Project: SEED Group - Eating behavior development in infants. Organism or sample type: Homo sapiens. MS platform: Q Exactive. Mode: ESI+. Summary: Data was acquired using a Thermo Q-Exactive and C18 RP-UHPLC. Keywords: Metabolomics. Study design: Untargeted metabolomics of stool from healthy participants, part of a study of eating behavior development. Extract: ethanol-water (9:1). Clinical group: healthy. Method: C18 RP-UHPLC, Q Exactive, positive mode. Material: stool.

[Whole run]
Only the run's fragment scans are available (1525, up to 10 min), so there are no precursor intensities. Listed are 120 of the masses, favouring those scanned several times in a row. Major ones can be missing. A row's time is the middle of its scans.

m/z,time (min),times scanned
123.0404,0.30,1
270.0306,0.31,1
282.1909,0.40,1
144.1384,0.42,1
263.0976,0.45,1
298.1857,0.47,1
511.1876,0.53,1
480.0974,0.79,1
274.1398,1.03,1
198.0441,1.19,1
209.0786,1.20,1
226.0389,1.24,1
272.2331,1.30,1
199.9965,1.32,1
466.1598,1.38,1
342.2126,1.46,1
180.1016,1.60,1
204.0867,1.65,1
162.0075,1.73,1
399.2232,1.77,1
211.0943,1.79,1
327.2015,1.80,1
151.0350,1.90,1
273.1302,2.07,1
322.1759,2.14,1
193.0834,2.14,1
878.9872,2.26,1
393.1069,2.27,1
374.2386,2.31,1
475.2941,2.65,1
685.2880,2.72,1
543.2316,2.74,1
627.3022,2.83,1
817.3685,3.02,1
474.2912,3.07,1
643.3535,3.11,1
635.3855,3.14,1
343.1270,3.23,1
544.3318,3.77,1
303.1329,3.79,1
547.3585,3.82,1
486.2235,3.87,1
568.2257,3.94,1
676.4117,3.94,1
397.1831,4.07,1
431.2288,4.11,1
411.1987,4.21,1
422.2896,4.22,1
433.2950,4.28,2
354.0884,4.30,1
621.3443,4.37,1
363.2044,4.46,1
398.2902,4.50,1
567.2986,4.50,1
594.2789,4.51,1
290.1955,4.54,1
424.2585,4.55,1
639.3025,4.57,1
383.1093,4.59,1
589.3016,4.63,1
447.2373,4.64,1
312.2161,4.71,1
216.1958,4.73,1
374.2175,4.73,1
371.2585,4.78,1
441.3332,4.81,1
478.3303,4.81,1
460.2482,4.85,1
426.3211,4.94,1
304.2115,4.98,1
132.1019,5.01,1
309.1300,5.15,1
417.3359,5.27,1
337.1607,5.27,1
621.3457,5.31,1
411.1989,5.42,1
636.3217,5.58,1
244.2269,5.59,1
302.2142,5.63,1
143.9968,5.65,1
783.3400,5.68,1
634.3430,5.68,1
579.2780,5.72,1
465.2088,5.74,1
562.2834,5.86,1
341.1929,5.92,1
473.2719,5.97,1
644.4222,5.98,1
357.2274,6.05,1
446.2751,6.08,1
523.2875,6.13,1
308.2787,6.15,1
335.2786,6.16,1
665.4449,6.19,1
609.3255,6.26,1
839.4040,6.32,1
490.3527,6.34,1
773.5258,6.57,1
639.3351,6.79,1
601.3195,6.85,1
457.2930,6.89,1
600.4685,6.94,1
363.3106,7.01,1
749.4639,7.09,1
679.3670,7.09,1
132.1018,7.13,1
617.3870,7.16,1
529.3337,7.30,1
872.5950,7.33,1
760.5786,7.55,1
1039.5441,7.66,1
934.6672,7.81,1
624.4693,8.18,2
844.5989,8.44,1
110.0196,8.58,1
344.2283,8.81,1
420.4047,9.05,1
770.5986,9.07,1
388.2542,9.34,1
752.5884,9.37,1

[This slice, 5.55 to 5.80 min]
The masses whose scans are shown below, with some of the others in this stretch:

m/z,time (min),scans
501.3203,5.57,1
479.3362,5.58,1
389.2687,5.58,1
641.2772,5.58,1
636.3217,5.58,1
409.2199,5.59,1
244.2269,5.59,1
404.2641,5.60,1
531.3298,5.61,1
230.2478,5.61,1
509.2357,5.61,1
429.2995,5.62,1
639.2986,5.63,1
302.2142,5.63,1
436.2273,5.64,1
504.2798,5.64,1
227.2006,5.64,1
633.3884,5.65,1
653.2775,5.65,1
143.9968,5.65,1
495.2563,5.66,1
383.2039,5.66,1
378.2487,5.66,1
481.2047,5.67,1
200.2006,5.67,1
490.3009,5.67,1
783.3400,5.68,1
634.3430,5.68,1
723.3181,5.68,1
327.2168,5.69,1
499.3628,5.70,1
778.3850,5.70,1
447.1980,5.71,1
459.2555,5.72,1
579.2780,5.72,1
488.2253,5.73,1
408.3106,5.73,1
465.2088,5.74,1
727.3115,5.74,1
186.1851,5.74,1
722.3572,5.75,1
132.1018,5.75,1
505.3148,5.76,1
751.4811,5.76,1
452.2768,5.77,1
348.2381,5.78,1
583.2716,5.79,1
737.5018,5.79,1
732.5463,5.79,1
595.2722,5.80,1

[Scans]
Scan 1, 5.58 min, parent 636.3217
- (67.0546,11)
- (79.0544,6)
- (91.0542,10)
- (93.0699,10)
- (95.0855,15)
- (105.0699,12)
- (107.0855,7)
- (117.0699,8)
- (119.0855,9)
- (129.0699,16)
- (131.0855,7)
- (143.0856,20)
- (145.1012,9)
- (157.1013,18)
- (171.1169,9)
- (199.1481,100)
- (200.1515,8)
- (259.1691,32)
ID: Formula candidates: C29H50NO14+, score 0.66. Top candidate: [M+NH4]+ of C29H46O14. If C29H50NO14+: assigned product ions: 259.1691 C17H23O2+, 199.1481 C15H19+, 171.1169 C13H15+, 157.1013 C12H13+, 145.1012 C11H13+, 143.0856 C11H11+, 131.0855 C10H11+, 129.0699 C10H9+, 119.0855 C9H11+, 117.0699 C9H9+, 107.0855 C8H11+, 105.0699 C8H9+, 95.0855 C7H11+, 93.0699 C7H9+, 91.0542 C7H7+, 79.0544 C6H7+, 67.0546 C5H7+.

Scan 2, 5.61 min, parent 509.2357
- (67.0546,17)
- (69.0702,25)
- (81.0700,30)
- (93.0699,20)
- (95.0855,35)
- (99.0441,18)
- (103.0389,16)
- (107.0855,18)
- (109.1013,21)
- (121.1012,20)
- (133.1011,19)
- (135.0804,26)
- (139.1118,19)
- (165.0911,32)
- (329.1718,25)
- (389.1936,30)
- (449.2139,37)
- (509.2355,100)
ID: Likely formula C24H38O10 ([M+Na]+, ion C24H38NaO10+).
Peaks:
- 67.0546 = C5H7+
- 69.0702 = C5H9+
- 81.0700 = C6H9+
- 93.0699 = C7H9+
- 95.0855 = C7H11+
- 99.0441 = C5H7O2+
- 103.0389 = C4H7O3+
- 107.0855 = C8H11+
- 109.1013 = C8H13+
- 135.0804 = C9H11O+
- 139.1118 = C9H15O+
- 165.0911 = C10H13O2+
- 329.1718 = C18H26NaO4+
- 389.1936 = C20H30NaO6+
- 449.2139 = C22H34NaO8+ (loss of C2H4O2)
- 509.2355 = C24H38NaO10+ precursor

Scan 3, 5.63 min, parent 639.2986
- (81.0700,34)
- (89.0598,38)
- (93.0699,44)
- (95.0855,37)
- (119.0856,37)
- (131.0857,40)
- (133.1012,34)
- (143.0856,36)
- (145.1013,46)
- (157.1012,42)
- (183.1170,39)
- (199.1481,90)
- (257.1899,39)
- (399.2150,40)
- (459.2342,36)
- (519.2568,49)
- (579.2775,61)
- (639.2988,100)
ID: Likely formula C30H48O13 ([M+Na]+, ion C30H48NaO13+). Another ion of the same compound would help confirm this.
Peaks:
- 81.0700 = C6H9+
- 89.0598 = C4H9O2+
- 93.0699 = C7H9+
- 95.0855 = C7H11+
- 119.0856 = C9H11+
- 131.0857 = C10H11+
- 143.0856 = C11H11+
- 145.1013 = C11H13+
- 157.1012 = C12H13+
- 183.1170 = C14H15+
- 199.1481 = C15H19+
- 257.1899 = C18H25O+
- 399.2150 = C22H32NaO5+
- 459.2342 = C24H36NaO7+
- 579.2775 = C28H44NaO11+ (loss of C2H4O2)
- 639.2988 = C30H48NaO13+ precursor

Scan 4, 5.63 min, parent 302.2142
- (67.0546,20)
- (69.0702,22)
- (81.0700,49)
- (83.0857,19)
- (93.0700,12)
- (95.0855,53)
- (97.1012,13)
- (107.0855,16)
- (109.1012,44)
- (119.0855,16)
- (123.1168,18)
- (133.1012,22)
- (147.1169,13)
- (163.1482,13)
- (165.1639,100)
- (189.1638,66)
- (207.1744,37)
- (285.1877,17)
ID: Best ion formula, uncertain: C16H32NO2S+.
Peaks:
- 67.0546 = C5H7+
- 69.0702 = C5H9+
- 81.0700 = C6H9+
- 83.0857 = C6H11+
- 93.0700 = C7H9+
- 95.0855 = C7H11+
- 97.1012 = C7H13+
- 107.0855 = C8H11+
- 109.1012 = C8H13+
- 119.0855 = C9H11+
- 123.1168 = C9H15+
- 147.1169 = C11H15+
- 163.1482 = C12H19+
- 165.1639 = C12H21+
- 189.1638 = C14H21+
- 207.1744 = C14H23O+
- 285.1877 = C16H29O2S+ (loss of NH3)

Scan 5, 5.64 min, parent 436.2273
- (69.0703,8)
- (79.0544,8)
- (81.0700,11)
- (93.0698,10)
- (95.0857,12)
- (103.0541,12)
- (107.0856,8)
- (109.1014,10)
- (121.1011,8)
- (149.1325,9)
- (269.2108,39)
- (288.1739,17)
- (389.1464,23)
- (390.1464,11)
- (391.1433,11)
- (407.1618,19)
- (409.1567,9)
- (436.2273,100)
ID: By mass alone: 149.1325 C11H17+, 109.1014 C8H13+, 107.0856 C8H11+, 103.0541 C8H7+, 95.0857 C7H11+, 93.0698 C7H9+, 81.0700 C6H9+, 79.0544 C6H7+, 69.0703 C5H9+.

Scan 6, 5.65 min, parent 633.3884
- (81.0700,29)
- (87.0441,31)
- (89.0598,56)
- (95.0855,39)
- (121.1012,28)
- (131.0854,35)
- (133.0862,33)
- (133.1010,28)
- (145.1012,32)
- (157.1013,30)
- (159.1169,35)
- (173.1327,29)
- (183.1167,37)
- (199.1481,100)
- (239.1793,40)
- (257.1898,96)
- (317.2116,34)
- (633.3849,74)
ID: By mass alone: 173.1327 C13H17+, 159.1169 C12H15+, 157.1013 C12H13+, 145.1012 C11H13+, 131.0854 C10H11+, 95.0855 C7H11+, 89.0598 C4H9O2+, 87.0441 C4H7O2+, 81.0700 C6H9+. Possible markers: 89.0598 (polyethylene glycol unit).

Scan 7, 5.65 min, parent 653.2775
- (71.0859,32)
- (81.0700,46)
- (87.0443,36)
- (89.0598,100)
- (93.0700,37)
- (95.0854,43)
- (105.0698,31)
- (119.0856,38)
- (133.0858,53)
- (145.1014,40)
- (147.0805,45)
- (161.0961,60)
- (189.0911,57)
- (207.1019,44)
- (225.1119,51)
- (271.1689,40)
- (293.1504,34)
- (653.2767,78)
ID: By mass alone: 145.1014 C11H13+, 119.0856 C9H11+, 105.0698 C8H9+, 95.0854 C7H11+, 93.0700 C7H9+, 89.0598 C4H9O2+, 87.0443 C4H7O2+, 81.0700 C6H9+, 71.0859 C5H11+. Possible markers: 89.0598 (polyethylene glycol unit). Formula candidates: C25H50O17P+, score 0.20; C30H46NaO14+, score 0.10.

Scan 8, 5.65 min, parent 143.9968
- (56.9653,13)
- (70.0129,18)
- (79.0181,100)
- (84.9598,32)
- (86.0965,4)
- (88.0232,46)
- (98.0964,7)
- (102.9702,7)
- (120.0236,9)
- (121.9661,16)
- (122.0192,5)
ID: By mass alone: 79.0181 C5H3O+.

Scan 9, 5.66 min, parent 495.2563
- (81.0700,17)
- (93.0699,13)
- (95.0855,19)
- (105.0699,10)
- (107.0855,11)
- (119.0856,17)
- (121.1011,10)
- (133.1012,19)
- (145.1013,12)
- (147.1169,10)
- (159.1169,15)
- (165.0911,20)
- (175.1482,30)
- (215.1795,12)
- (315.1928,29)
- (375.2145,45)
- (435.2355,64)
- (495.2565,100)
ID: Likely formula C24H40O9 ([M+Na]+, ion C24H40NaO9+).
Peaks:
- 81.0700 = C6H9+
- 93.0699 = C7H9+
- 95.0855 = C7H11+
- 105.0699 = C8H9+
- 107.0855 = C8H11+
- 119.0856 = C9H11+
- 145.1013 = C11H13+
- 147.1169 = C11H15+
- 159.1169 = C12H15+
- 165.0911 = C10H13O2+
- 175.1482 = C13H19+
- 215.1795 = C16H23+
- 315.1928 = C18H28NaO3+
- 375.2145 = C20H32NaO5+
- 435.2355 = C22H36NaO7+ (loss of C2H4O2)
- 495.2565 = C24H40NaO9+ precursor

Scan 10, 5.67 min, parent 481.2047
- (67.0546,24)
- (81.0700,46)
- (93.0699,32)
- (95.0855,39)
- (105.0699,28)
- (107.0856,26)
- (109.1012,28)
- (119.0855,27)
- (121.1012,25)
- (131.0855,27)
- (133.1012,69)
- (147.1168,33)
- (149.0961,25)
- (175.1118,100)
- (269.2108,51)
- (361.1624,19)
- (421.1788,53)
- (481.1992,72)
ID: By mass alone: 149.0961 C10H13O+, 147.1168 C11H15+, 131.0855 C10H11+, 119.0855 C9H11+, 109.1012 C8H13+, 107.0856 C8H11+, 105.0699 C8H9+, 95.0855 C7H11+, 93.0699 C7H9+, 81.0700 C6H9+, 67.0546 C5H7+.

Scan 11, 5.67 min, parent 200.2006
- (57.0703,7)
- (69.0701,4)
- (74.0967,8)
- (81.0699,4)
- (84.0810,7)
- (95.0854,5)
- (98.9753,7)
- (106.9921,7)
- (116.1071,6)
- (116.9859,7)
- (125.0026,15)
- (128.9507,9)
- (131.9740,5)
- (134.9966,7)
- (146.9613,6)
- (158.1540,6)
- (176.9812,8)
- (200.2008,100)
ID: Best ion formula, uncertain: C12H26NO+.

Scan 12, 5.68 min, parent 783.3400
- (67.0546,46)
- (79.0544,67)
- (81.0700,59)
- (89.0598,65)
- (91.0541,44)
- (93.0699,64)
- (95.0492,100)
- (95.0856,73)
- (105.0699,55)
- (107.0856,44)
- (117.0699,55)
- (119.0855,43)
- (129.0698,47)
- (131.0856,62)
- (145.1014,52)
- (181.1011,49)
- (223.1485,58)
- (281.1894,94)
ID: By mass alone: 145.1014 C11H13+, 131.0856 C10H11+, 129.0698 C10H9+, 119.0855 C9H11+, 117.0699 C9H9+, 107.0856 C8H11+, 105.0699 C8H9+, 95.0856 C7H11+, 95.0492 C6H7O+, 93.0699 C7H9+, 91.0541 C7H7+, 89.0598 C4H9O2+, 81.0700 C6H9+, 79.0544 C6H7+, 67.0546 C5H7+. Possible markers: 91.0541 (benzyl or tropylium), 89.0598 (polyethylene glycol unit).

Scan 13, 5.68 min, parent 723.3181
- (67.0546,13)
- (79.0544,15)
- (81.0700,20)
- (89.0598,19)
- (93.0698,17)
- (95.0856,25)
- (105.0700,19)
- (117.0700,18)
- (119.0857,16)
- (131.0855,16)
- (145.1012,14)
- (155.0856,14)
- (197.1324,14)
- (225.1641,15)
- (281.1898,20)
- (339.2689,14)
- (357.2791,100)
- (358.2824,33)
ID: Likely formula C34H52O15 ([M+Na]+, ion C34H52NaO15+). Another ion of the same compound would help confirm this.
Peaks:
- 67.0546 = C5H7+
- 79.0544 = C6H7+
- 81.0700 = C6H9+
- 89.0598 = C4H9O2+
- 93.0698 = C7H9+
- 95.0856 = C7H11+
- 105.0700 = C8H9+
- 117.0700 = C9H9+
- 119.0857 = C9H11+
- 131.0855 = C10H11+
- 145.1012 = C11H13+
- 155.0856 = C12H11+
- 197.1324 = C15H17+
- 225.1641 = C17H21+
- 281.1898 = C20H25O+
- 339.2689 = C24H35O+
- 357.2791 = C24H37O2+

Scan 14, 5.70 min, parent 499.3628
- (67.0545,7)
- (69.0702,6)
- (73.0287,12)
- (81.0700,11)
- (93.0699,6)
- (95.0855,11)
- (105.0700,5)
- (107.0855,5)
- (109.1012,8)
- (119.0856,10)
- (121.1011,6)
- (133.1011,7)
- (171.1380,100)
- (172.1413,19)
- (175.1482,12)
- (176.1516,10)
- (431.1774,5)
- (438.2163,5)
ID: Best ion formula, uncertain: C28H51O7+. Another ion of the same compound would help confirm this.
Peaks:
- 67.0545 = C5H7+
- 69.0702 = C5H9+
- 73.0287 = C3H5O2+
- 81.0700 = C6H9+
- 93.0699 = C7H9+
- 95.0855 = C7H11+
- 105.0700 = C8H9+
- 107.0855 = C8H11+
- 109.1012 = C8H13+
- 119.0856 = C9H11+
- 171.1380 = C10H19O2+
- 175.1482 = C13H19+

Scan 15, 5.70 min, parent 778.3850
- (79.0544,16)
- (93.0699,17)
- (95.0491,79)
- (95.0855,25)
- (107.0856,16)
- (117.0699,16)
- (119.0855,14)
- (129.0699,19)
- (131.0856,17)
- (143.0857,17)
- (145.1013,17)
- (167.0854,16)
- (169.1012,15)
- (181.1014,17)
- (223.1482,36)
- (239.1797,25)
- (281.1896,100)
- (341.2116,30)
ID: Best ion formula, uncertain: C36H60NO17+.
Peaks:
- 79.0544 = C6H7+
- 93.0699 = C7H9+
- 95.0491 = C6H7O+
- 95.0855 = C7H11+
- 107.0856 = C8H11+
- 117.0699 = C9H9+
- 119.0855 = C9H11+
- 129.0699 = C10H9+
- 131.0856 = C10H11+
- 143.0857 = C11H11+
- 145.1013 = C11H13+
- 167.0854 = C13H11+
- 169.1012 = C13H13+
- 181.1014 = C14H13+
- 223.1482 = C17H19+
- 239.1797 = C18H23+
- 281.1896 = C20H25O+
- 341.2116 = C22H29O3+

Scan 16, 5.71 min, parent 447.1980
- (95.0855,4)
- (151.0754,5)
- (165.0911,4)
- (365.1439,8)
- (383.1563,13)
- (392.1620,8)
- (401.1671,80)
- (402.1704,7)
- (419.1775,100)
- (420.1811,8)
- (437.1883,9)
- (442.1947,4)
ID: Formula candidates: C19H31N2O10+, score 0.12.

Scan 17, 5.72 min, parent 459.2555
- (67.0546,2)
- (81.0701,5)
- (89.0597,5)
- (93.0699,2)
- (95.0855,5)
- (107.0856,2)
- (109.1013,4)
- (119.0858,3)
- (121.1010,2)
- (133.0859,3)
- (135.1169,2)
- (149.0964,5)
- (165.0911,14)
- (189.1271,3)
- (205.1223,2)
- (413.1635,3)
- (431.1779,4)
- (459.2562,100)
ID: Likely formula C21H40O9 ([M+Na]+, ion C21H40NaO9+). Another ion of the same compound would help confirm this.
Peaks:
- 67.0546 = C5H7+
- 81.0701 = C6H9+
- 89.0597 = C4H9O2+
- 93.0699 = C7H9+
- 95.0855 = C7H11+
- 107.0856 = C8H11+
- 109.1013 = C8H13+
- 119.0858 = C9H11+
- 135.1169 = C10H15+
- 149.0964 = C10H13O+
- 165.0911 = C10H13O2+
- 189.1271 = C13H17O+
- 205.1223 = C13H17O2+
- 459.2562 = C21H40NaO9+ precursor

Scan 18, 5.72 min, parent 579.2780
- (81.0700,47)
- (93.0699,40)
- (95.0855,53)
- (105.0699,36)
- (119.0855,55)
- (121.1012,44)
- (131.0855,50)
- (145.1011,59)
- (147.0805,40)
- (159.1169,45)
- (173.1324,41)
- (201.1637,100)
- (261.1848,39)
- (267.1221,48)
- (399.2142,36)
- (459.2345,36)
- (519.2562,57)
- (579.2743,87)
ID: Precursor loses C2H4O2 to 519.2562, C6H12O6 to 399.2142. By mass alone: 173.1324 C13H17+, 159.1169 C12H15+, 145.1011 C11H13+, 131.0855 C10H11+, 119.0855 C9H11+, 105.0699 C8H9+, 95.0855 C7H11+, 93.0699 C7H9+, 81.0700 C6H9+. Formula candidates: C28H44NaO11+, score 0.26.

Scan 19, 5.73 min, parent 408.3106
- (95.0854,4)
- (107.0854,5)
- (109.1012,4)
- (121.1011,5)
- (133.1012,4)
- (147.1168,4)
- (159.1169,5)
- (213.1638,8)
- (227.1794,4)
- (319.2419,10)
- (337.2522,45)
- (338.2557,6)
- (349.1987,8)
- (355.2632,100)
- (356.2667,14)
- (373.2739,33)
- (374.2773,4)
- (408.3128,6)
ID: [M+NH4]+ of C24H38O4; a weak lead is 7alpha-hydroxy-3-oxo-5beta-cholan-24-oate, CC(CCC(=O)O)C1CCC2C3C(O)CC4CC(=O)CCC4(C)C3CCC12C or something close to it. Likely class: Steroids and steroid derivatives.
Peaks:
- 95.0854 = C7H11+
- 107.0854 = C8H11+
- 109.1012 = C8H13+
- 147.1168 = C11H15+
- 159.1169 = C12H15+
- 213.1638 = C16H21+
- 319.2419 = C24H31+
- 337.2522 = C24H33O+
- 355.2632 = C24H35O2+ (loss of 2 H2O + NH3)
- 373.2739 = C24H37O3+ (loss of H2O + NH3)
- 408.3128 = C24H42NO4+ precursor

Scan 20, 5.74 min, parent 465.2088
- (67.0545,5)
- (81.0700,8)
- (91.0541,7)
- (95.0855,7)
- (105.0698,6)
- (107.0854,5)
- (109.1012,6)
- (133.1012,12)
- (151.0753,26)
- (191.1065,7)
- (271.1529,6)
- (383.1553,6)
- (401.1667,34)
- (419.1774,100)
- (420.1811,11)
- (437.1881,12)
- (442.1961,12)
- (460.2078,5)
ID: By mass alone: 109.1012 C8H13+, 105.0698 C8H9+, 95.0855 C7H11+, 91.0541 C7H7+, 81.0700 C6H9+, 67.0545 C5H7+. Formula candidates: C19H33N2O11+, score 0.16.

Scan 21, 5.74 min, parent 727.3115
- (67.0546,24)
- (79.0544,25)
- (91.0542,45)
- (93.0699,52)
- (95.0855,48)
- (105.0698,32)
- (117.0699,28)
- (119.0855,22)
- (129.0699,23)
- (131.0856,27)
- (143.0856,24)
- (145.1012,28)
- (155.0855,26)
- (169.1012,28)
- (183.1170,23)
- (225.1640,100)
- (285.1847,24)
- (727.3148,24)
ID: By mass alone: 169.1012 C13H13+, 155.0855 C12H11+, 145.1012 C11H13+, 143.0856 C11H11+, 131.0856 C10H11+, 129.0699 C10H9+, 119.0855 C9H11+, 117.0699 C9H9+, 105.0698 C8H9+, 95.0855 C7H11+, 93.0699 C7H9+, 91.0542 C7H7+, 79.0544 C6H7+, 67.0546 C5H7+. Possible markers: 91.0542 (benzyl or tropylium). Formula candidates: C42H47O11+, score 0.50; C30H51N2O18+, score 0.31.

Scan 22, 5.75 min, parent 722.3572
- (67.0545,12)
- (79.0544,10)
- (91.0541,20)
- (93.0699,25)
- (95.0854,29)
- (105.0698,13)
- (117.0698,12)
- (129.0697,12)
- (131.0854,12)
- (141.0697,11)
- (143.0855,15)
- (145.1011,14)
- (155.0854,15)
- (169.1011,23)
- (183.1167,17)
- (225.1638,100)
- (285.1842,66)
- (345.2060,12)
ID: By mass alone: 169.1011 C13H13+, 155.0854 C12H11+, 145.1011 C11H13+, 143.0855 C11H11+, 141.0697 C11H9+, 131.0854 C10H11+, 129.0697 C10H9+, 117.0698 C9H9+, 105.0698 C8H9+, 95.0854 C7H11+, 93.0699 C7H9+, 91.0541 C7H7+, 79.0544 C6H7+, 67.0545 C5H7+. Possible markers: 91.0541 (benzyl or tropylium). Formula candidates: C33H56NO16+, score 0.26.

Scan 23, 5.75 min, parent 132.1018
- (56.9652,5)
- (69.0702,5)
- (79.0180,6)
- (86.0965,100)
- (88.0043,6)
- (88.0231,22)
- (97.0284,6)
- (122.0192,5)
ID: [M+H]+ of C6H13NO2; a weak lead is Leucine, CC(C)CC(N)C(=O)O or something close to it. Likely class: Carboxylic acids and derivatives.
Peaks:
- 69.0702 = C5H9+ (loss of CH5NO2)
- 86.0965 = C5H12N+ (loss of CH2O2)

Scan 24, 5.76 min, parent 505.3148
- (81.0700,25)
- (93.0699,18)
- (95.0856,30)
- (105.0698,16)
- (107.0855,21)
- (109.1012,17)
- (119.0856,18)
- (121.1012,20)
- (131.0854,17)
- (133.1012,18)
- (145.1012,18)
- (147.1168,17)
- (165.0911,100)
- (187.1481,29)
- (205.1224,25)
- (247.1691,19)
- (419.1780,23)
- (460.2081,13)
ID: By mass alone: 147.1168 C11H15+, 145.1012 C11H13+, 131.0854 C10H11+, 119.0856 C9H11+, 109.1012 C8H13+, 107.0855 C8H11+, 105.0698 C8H9+, 95.0856 C7H11+, 93.0699 C7H9+, 81.0700 C6H9+. Formula candidates: C29H45O7+, score 0.27.

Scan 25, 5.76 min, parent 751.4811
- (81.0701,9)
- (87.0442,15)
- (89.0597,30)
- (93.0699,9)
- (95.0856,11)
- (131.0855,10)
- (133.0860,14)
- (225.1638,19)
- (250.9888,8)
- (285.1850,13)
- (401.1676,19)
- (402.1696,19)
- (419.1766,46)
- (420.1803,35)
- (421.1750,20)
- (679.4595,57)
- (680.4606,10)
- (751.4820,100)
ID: Likely formula C36H72O14 ([M+Na]+, ion C36H72NaO14+). Likely class: Organooxygen compounds. Another ion of the same compound would help confirm this.
Peaks:
- 81.0701 = C6H9+
- 87.0442 = C4H7O2+
- 89.0597 = C4H9O2+
- 93.0699 = C7H9+
- 95.0856 = C7H11+
- 131.0855 = C10H11+
- 225.1638 = C17H21+
- 285.1850 = C19H25O2+
- 419.1766 = C15H31O13+
- 679.4595 = C33H68NaO12+ (loss of C3H4O2)
- 751.4820 = C36H72NaO14+ precursor

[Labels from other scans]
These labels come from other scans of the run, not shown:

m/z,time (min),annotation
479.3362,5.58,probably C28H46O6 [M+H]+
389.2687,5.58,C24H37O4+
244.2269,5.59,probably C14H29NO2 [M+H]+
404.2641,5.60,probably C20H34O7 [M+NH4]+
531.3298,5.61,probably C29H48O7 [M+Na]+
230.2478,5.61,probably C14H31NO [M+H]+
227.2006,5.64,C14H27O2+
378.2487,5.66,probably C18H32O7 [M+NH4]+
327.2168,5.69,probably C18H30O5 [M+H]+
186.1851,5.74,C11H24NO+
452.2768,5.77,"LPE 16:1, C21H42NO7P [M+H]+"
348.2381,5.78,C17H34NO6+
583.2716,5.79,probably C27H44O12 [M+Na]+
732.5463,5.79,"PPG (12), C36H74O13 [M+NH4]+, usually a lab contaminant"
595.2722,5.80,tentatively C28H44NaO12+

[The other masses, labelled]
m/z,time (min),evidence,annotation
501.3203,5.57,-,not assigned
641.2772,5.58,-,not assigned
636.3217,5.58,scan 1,not assigned
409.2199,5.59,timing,probably [M+Na]+ of the molecule that gives 404.2641 (C20H34O7)
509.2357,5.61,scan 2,probably C24H38O10 [M+Na]+
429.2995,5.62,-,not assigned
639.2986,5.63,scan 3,probably C30H48O13 [M+Na]+
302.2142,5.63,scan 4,tentatively C16H32NO2S+
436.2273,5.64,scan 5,not assigned
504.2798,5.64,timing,probably [M+NH4]+ of the molecule that gives 509.2357 (C24H38O10)
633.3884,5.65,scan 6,not assigned
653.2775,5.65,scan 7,not assigned
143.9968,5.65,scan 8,not assigned
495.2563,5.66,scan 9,probably C24H40O9 [M+Na]+
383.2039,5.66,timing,probably [M+Na]+ of the molecule that gives 378.2487 (C18H32O7)
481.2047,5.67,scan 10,not assigned
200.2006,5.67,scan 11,tentatively C12H26NO+
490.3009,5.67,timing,probably [M+NH4]+ of the molecule that gives 495.2563 (C24H40O9)
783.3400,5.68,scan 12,not assigned
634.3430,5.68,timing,probably [M+NH4]+ of the molecule that gives 639.2986 (C30H48O13)
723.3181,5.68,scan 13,probably C34H52O15 [M+Na]+
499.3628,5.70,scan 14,tentatively C28H51O7+
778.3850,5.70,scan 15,tentatively C36H60NO17+
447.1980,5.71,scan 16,not assigned
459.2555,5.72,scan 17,probably C21H40O9 [M+Na]+
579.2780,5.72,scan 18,not assigned
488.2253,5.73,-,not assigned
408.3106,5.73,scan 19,"tentatively 7alpha-hydroxy-3-oxo-5beta-cholan-24-oate or an isomer, C24H38O4 [M+NH4]+"
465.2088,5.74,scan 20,not assigned
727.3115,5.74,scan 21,not assigned
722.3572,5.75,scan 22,not assigned
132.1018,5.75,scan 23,"tentatively Leucine or an isomer, C6H13NO2 [M+H]+"
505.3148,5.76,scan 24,not assigned
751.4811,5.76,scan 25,probably C36H72O14 [M+Na]+
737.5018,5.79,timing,"probably [M+Na]+ of the molecule that gives 732.5463 (PPG (12)), usually a lab contaminant"

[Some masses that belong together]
- At 5.60 min, 2 masses probably come from one molecule, C20H34O7: 404.2641 [M+NH4]+ and 409.2199 [M+Na]+.
- At 5.61 min, 2 masses probably come from one molecule, C24H38O10: 509.2357 [M+Na]+ and 504.2798 [M+NH4]+.
- At 5.63 min, 2 masses probably come from one molecule, C30H48O13: 639.2986 [M+Na]+ and 634.3430 [M+NH4]+.
- At 5.66 min, 2 masses probably come from one molecule, C24H40O9: 495.2563 [M+Na]+ and 490.3009 [M+NH4]+.
- At 5.66 min, 2 masses probably come from one molecule, C18H32O7: 378.2487 [M+NH4]+ and 383.2039 [M+Na]+.
- At 5.79 min, 2 masses probably come from one molecule, PPG (12) (C36H74O13), usually a lab contaminant: 732.5463 [M+NH4]+ and 737.5018 [M+Na]+.